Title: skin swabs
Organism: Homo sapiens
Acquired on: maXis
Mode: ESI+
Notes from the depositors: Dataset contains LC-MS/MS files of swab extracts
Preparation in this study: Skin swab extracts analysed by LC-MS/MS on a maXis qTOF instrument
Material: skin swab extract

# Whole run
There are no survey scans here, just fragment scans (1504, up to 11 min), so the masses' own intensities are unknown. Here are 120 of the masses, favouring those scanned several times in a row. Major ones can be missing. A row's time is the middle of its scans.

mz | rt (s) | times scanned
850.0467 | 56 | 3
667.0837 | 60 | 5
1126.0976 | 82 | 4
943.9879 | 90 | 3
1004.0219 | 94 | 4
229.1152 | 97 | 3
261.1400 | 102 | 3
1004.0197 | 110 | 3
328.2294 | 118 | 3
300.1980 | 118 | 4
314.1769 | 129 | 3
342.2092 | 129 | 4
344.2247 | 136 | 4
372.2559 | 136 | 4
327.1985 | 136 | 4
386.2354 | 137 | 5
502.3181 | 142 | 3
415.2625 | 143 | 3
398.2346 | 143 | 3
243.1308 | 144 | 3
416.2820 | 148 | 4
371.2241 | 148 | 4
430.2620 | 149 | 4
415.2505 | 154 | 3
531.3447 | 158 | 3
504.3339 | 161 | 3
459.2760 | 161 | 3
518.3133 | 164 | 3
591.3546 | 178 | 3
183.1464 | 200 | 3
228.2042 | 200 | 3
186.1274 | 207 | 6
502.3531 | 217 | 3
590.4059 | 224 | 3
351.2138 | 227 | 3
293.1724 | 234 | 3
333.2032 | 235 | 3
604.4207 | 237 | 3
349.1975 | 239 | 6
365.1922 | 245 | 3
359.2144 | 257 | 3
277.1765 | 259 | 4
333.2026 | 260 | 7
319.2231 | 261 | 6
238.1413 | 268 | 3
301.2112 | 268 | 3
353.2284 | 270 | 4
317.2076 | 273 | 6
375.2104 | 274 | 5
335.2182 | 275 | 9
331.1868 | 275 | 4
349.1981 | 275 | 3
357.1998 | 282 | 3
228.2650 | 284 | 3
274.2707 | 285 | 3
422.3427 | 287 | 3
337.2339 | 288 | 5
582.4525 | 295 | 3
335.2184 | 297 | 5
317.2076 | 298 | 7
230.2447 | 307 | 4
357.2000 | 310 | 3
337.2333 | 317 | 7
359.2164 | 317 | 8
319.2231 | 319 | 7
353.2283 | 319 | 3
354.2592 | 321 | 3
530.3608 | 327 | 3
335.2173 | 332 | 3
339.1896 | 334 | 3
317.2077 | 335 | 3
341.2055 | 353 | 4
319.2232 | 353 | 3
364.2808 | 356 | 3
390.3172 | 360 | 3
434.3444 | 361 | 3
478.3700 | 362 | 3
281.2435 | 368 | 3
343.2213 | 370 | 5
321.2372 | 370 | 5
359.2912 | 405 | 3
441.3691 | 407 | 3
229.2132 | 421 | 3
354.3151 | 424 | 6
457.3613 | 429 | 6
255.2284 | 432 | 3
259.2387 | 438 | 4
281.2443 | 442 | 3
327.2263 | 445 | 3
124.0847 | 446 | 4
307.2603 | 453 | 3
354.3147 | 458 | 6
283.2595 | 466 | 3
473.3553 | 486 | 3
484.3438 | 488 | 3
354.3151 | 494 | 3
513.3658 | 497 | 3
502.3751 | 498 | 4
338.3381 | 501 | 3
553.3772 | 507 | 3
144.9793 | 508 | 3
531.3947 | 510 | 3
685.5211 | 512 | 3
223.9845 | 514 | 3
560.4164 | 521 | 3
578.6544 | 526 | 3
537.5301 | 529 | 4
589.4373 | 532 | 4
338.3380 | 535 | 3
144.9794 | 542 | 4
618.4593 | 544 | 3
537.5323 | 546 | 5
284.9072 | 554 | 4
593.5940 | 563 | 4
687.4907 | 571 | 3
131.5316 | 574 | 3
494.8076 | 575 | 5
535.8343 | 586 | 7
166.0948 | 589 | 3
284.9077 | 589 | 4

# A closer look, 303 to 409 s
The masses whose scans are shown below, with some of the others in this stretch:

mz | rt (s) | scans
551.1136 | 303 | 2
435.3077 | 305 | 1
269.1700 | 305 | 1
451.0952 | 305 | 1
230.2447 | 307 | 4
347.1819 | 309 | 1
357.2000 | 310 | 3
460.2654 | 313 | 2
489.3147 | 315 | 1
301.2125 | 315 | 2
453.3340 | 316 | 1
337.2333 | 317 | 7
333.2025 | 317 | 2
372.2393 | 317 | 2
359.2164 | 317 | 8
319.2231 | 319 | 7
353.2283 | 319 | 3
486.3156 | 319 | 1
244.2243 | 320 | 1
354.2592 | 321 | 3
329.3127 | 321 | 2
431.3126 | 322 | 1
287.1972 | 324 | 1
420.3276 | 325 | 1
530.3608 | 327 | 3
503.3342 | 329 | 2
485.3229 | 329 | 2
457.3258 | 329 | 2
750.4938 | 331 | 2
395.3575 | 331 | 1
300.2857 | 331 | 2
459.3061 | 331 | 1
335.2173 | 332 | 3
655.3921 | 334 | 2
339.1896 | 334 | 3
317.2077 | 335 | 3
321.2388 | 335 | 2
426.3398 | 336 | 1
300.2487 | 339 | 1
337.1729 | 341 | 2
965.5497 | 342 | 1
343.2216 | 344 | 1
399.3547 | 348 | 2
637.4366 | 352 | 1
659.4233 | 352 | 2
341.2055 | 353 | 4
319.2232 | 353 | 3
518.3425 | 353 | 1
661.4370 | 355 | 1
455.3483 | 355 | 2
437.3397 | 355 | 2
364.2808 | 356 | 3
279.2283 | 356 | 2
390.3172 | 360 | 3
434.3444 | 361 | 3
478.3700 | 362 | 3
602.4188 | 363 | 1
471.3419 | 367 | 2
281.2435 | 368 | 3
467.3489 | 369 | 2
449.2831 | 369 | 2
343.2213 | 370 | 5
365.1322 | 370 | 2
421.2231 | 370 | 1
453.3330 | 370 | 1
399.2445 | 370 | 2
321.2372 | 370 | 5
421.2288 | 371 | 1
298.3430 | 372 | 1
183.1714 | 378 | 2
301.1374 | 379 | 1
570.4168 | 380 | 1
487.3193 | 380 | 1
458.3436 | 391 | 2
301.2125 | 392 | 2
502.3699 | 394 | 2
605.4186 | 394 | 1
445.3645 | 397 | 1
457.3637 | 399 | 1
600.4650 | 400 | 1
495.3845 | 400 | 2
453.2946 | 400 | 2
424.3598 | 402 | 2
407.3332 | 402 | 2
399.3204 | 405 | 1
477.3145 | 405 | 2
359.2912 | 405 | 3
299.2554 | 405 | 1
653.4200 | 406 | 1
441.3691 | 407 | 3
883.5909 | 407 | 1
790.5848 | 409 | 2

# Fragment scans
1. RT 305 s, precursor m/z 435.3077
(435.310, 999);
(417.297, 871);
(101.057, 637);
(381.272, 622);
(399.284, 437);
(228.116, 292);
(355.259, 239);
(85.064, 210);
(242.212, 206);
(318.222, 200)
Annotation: Neutral losses: H2O to 417.297, 2 H2O to 399.284. Ion formula C26H43O5+; adduct and structure open. A better scan would help confirm this.

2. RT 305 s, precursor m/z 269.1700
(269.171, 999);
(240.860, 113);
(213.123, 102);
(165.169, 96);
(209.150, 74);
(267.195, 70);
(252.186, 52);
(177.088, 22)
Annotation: Neutral losses: C2H4O2 to 209.150. Ion formula probably C13H26NaO4+. This ion alone may not settle the call.

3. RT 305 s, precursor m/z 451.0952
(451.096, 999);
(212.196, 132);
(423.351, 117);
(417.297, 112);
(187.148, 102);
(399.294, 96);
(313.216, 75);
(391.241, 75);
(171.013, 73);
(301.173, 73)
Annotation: Ion formula probably C22H20NaO9+. This ion alone may not settle the call.

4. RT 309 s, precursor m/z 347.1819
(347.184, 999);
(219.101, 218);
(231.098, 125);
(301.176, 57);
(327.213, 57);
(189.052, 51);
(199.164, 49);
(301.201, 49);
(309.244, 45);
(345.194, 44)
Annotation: Neutral losses: CH2O2 to 301.176. Ion formula C20H27O5+; adduct and structure open. A better scan would help confirm this.

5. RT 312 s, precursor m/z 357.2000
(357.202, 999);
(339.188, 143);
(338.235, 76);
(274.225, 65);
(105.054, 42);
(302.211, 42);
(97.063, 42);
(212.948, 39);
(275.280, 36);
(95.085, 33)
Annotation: Neutral losses: H2O to 339.188. Ion formula probably C20H30NaO4+. A better scan would help confirm this.

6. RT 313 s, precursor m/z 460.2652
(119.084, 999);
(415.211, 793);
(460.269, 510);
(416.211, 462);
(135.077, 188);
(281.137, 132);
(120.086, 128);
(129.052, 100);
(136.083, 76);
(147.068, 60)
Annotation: Neutral losses: C2H7N to 415.211. Ranked ion formulas (unconfirmed): C21H38N3O8+, score 0.09. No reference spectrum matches.

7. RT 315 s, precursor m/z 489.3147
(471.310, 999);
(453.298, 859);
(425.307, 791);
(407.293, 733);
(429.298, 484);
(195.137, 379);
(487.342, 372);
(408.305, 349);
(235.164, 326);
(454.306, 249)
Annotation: Ion formula probably C29H45O6+. A better scan would help confirm this. (p = 0.78)

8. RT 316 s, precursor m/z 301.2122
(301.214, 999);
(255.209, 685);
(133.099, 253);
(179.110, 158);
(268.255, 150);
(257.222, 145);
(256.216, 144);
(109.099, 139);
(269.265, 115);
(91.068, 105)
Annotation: Neutral losses: CO2 to 257.222, CH2O2 to 255.209. Ion formula C20H29O2+; adduct and structure open. A better scan would help confirm this. (p = 0.95)

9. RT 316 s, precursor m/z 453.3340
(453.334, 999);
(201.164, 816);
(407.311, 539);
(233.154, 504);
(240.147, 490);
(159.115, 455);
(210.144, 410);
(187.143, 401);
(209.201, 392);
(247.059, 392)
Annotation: Ion formula probably C30H45O3+. A better scan would help confirm this. Much of the strong signal is not assigned to this ion.

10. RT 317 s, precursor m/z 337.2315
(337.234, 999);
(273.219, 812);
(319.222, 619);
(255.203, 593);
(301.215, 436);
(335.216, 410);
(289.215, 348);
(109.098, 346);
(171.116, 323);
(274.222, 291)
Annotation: Neutral losses: H2O to 319.222. Ion formula probably C20H31O4+. What was isolated is the M+2 isotope of that ion.

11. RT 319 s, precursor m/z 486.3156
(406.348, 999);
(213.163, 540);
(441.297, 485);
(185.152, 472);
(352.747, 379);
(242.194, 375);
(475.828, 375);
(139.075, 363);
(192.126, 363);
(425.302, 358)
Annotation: Neutral losses: CH3NO to 441.297, HPO3 to 406.348. No confident formula. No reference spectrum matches.

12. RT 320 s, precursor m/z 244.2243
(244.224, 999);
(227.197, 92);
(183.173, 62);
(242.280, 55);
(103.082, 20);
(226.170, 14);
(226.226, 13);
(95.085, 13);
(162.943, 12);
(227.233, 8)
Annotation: Neutral losses: NH3 to 227.197. Ion formula C14H30NO2+; adduct and structure open. A better scan would help confirm this.

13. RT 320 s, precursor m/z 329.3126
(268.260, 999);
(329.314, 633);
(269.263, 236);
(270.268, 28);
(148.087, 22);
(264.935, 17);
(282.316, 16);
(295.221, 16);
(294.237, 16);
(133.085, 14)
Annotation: Likely formula C19H40N2O2 ([M+H]+, ion C19H41N2O2+). A better scan would help confirm this. (p = 0.89).
Ranked candidates for C19H40N2O2 [M+H]+:
- N,N-dimethyl-3-(tetradecanoylamino)propan-1-amine oxide, CCCCCCCCCCCCCC(=O)NCCC[N+](C)(C)[O-], p=0.42
- none of these, p=0.58

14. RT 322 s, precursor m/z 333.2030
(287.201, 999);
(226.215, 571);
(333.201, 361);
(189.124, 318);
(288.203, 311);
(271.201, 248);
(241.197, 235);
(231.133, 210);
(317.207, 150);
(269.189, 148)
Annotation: Neutral losses: CH2O2 + H2O to 269.189. Ion formula probably C20H29O4+.

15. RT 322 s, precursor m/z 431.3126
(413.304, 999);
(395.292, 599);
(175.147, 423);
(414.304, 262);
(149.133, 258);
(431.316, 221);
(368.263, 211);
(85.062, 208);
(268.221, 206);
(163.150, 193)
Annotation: Neutral losses: H2O to 413.304, 2 H2O to 395.292. Ion formula probably C27H43O4+. Much of the strong signal is not assigned to this ion.

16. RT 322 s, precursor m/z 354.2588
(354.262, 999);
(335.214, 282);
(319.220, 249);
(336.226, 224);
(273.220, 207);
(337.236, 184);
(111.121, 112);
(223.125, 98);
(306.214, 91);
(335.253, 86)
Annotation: Neutral losses: H2O + NH3 to 319.220. No confident formula. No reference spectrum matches.

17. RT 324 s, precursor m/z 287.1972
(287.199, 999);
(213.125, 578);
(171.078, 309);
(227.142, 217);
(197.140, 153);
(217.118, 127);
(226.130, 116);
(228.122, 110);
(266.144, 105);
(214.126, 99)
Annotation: Ion formula probably C19H27O2+. Possibly formed in the source. (p = 0.69)

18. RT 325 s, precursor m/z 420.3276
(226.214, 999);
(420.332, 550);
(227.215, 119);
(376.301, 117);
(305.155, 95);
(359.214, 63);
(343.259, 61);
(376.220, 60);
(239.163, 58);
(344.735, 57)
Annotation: Tentatively CCCCCCCCCCCC(=O)NCCOCCOCCOCCOCCO or a related isomer (C22H45NO6, [M+H]+). A better scan would help confirm this. (p = 0.56)

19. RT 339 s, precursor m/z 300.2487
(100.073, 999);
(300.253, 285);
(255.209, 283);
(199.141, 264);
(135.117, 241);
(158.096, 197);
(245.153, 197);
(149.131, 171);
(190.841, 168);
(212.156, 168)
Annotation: No confident formula. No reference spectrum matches.

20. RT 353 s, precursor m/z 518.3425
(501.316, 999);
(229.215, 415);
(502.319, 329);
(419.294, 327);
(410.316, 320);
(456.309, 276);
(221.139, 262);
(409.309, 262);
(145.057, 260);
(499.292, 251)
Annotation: Neutral losses: NH3 to 501.316. Ion formula probably C30H48NO6+. This ion alone may not settle the call. (p = 0.61)

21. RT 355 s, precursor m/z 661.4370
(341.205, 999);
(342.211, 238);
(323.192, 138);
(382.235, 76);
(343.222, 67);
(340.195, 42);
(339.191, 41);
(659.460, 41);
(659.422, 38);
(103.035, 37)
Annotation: Ion formula probably C40H60NaO6+. What was isolated is the M+2 isotope of that ion. (p = 0.53)

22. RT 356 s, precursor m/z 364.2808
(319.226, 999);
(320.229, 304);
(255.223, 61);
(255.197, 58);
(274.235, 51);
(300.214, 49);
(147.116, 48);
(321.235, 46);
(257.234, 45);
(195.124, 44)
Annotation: Ranked ion formulas (unconfirmed): C17H38N3O5+, score 0.10. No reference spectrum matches.

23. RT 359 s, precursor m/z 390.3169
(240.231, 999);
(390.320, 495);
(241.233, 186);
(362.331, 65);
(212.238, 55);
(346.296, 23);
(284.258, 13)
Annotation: Likely formula C21H43NO5 ([M+H]+, ion C21H44NO5+). (p = 0.82).
Ranked candidates for C21H43NO5 [M+H]+:
- CCCCCCCCCCCCN(C=O)CCOCCOCCOCCO (in silico), p=0.23
- none of these, p=0.77

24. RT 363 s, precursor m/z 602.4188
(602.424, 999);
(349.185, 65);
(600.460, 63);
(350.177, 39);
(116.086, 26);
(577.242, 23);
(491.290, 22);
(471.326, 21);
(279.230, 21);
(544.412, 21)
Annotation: No confident formula. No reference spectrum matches.

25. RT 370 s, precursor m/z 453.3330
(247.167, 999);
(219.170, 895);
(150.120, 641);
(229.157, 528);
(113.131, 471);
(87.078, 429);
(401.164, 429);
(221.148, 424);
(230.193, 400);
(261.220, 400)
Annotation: Ion formula probably C30H45O3+. A better scan would help confirm this. Much of the strong signal is not assigned to this ion.

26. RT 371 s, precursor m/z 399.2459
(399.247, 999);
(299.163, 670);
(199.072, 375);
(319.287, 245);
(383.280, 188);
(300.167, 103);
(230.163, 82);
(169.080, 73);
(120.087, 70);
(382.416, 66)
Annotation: [M+H]+ of C18H39O7P; best candidate, uncertain: Tri(butoxyethyl)phosphate, CCCCOCCOP(=O)(OCCOCCCC)OCCOCCCC. (p = 0.55). Likely class: Organic phosphoric acids and derivatives. A better scan would help confirm this.
Ranked candidates for C18H39O7P [M+H]+:
- Tri(butoxyethyl)phosphate, CCCCOCCOP(=O)(OCCOCCCC)OCCOCCCC, p=0.58
- tris(pentoxymethyl) phosphate, CCCCCOCOP(=O)(OCOCCCCC)OCOCCCCC, p=0.04
- tris(3-propoxypropyl) phosphate, CCCOCCCOP(=O)(OCCCOCCC)OCCCOCCC, p=0.03
- none of these, p=0.35

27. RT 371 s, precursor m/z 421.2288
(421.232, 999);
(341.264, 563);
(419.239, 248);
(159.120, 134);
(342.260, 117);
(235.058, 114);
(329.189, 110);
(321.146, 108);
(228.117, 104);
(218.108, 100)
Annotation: Comes out with scan 26, and the two masses fit one molecule, C18H39O7P, as [M+H]+ there and [M+Na]+ here. The ion is then C18H39NaO7P+.

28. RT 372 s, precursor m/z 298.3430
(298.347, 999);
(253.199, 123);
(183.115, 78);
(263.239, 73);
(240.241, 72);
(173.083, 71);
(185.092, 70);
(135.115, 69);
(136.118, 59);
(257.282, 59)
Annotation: Ion formula probably C20H44N+. A better scan would help confirm this.

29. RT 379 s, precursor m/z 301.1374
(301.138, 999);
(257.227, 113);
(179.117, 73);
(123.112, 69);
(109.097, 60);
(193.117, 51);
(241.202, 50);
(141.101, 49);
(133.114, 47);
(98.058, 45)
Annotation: Ion formula probably C16H22NaO4+. This ion alone may not settle the call.

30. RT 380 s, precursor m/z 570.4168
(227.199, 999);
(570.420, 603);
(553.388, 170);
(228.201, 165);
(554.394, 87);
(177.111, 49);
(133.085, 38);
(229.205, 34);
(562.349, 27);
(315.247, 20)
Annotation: Neutral losses: NH3 to 553.388. [M+NH4]+ of C28H56O10; probably CCCCCCCCCCCC(=O)OCCOCCOCCOCCOCCOCCOCCOCCO or a near isomer. (p = 0.72)

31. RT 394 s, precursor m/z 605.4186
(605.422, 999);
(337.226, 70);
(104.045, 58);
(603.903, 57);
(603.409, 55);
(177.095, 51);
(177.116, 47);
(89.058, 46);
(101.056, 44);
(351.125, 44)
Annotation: Ion formula probably C30H62NaO10+. This ion alone may not settle the call.

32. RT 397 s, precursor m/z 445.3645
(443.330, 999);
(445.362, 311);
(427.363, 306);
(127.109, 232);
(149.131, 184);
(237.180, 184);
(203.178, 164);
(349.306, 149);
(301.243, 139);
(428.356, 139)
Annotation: No confident formula. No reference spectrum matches.

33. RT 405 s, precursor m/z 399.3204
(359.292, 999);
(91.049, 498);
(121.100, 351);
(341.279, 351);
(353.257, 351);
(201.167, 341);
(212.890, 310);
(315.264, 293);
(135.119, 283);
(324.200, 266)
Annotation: Ion formula probably C27H43O2+. A better scan would help confirm this.

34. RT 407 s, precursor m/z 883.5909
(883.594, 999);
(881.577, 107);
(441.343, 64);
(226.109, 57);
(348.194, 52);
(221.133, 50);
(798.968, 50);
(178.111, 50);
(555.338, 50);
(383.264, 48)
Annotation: No confident formula. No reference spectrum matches.

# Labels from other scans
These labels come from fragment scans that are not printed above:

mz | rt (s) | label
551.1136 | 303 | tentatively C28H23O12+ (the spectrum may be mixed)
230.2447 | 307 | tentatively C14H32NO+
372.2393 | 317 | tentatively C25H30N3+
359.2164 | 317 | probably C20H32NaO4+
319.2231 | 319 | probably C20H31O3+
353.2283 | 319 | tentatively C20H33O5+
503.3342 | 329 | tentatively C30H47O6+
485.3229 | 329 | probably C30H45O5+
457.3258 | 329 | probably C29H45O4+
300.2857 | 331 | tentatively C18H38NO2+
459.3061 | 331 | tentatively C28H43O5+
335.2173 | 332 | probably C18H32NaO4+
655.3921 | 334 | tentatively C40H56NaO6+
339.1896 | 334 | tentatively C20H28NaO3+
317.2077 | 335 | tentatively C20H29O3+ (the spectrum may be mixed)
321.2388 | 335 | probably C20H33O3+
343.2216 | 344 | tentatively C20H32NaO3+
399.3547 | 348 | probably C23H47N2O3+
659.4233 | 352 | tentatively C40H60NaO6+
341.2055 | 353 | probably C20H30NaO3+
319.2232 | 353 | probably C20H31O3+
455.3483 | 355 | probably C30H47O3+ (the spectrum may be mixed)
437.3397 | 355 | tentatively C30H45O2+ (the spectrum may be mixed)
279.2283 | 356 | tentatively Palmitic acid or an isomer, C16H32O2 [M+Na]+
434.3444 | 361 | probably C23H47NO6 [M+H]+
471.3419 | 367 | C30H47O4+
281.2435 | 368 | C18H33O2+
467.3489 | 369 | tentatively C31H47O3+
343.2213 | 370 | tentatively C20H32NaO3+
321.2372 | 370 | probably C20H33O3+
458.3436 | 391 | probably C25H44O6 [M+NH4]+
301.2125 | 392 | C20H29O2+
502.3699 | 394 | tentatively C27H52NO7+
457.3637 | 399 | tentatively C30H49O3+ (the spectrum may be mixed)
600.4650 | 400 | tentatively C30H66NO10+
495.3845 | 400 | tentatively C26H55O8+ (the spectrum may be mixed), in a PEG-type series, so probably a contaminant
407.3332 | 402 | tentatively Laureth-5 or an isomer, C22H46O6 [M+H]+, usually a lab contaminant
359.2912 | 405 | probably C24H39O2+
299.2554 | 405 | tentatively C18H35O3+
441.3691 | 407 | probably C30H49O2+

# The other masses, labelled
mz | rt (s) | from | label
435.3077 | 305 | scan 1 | probably C26H43O5+
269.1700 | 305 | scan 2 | tentatively C13H26NaO4+
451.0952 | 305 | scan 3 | tentatively C22H20NaO9+
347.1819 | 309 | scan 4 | probably C20H27O5+
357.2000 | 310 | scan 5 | tentatively C20H30NaO4+
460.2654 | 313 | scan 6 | unlabelled
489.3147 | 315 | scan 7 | tentatively C29H45O6+
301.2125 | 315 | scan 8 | probably C20H29O2+
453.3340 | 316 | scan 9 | tentatively C30H45O3+ (the spectrum may be mixed)
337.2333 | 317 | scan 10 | perhaps an isotope peak of C20H31O4+
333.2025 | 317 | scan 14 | tentatively C20H29O4+
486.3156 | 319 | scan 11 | unlabelled
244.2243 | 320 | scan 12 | probably C14H30NO2+
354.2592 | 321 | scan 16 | unlabelled
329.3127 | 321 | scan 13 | probably C19H40N2O2 [M+H]+
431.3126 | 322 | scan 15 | tentatively C27H43O4+ (the spectrum may be mixed)
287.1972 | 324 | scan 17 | tentatively C19H27O2+
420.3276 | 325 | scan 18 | tentatively CCCCCCCCCCCC(=O)NCCOCCOCCOCCOCCO or an isomer, C22H45NO6 [M+H]+, usually a lab contaminant
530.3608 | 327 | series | probably a PEG-type polymer or detergent, one of a series with steps of C2H4O
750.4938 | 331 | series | probably a PEG-type polymer or detergent, one of a series with steps of C2H4O
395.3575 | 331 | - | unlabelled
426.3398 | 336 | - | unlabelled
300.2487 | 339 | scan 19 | unlabelled
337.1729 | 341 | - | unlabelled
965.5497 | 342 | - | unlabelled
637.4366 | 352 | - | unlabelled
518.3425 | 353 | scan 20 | tentatively C30H48NO6+
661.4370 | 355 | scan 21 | perhaps an isotope peak of C40H60NaO6+
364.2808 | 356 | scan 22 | unlabelled
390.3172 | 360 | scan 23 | probably C21H43NO5 [M+H]+
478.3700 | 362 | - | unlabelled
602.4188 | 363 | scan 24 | unlabelled
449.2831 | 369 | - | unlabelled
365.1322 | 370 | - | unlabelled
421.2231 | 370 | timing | probably [M+Na]+ of the molecule that gives 399.2445 (tentatively Tri(butoxyethyl)phosphate), usually a lab contaminant
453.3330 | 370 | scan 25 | tentatively C30H45O3+ (the spectrum may be mixed)
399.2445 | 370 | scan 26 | tentatively Tri(butoxyethyl)phosphate, C18H39O7P [M+H]+, usually a lab contaminant
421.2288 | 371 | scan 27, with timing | probably [M+Na]+ of the molecule that gives 399.2445 (tentatively Tri(butoxyethyl)phosphate), usually a lab contaminant
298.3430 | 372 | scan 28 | tentatively C20H44N+
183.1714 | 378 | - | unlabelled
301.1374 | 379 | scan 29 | tentatively C16H22NaO4+
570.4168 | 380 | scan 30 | likely CCCCCCCCCCCC(=O)OCCOCCOCCOCCOCCOCCOCCOCCO or an isomer, C28H56O10 [M+NH4]+, usually a lab contaminant
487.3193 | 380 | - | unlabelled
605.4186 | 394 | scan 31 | tentatively C30H62NaO10+
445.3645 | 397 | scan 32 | unlabelled
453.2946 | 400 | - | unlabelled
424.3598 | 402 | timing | probably [M+NH4]+ of the molecule that gives 407.3332 (tentatively Laureth-5 or an isomer), usually a lab contaminant
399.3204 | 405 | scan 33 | tentatively C27H43O2+
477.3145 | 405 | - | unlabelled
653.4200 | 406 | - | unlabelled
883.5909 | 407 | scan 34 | unlabelled
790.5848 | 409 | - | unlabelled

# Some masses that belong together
- At 370 s, 3 masses probably come from one molecule, tentatively Tri(butoxyethyl)phosphate (C18H39O7P), usually a lab contaminant: 399.2445 [M+H]+, 421.2231 [M+Na]+ and 421.2288 [M+Na]+.
- At 402 s, 2 masses probably come from one molecule, tentatively Laureth-5 or an isomer (C22H46O6), usually a lab contaminant: 407.3332 [M+H]+ and 424.3598 [M+NH4]+.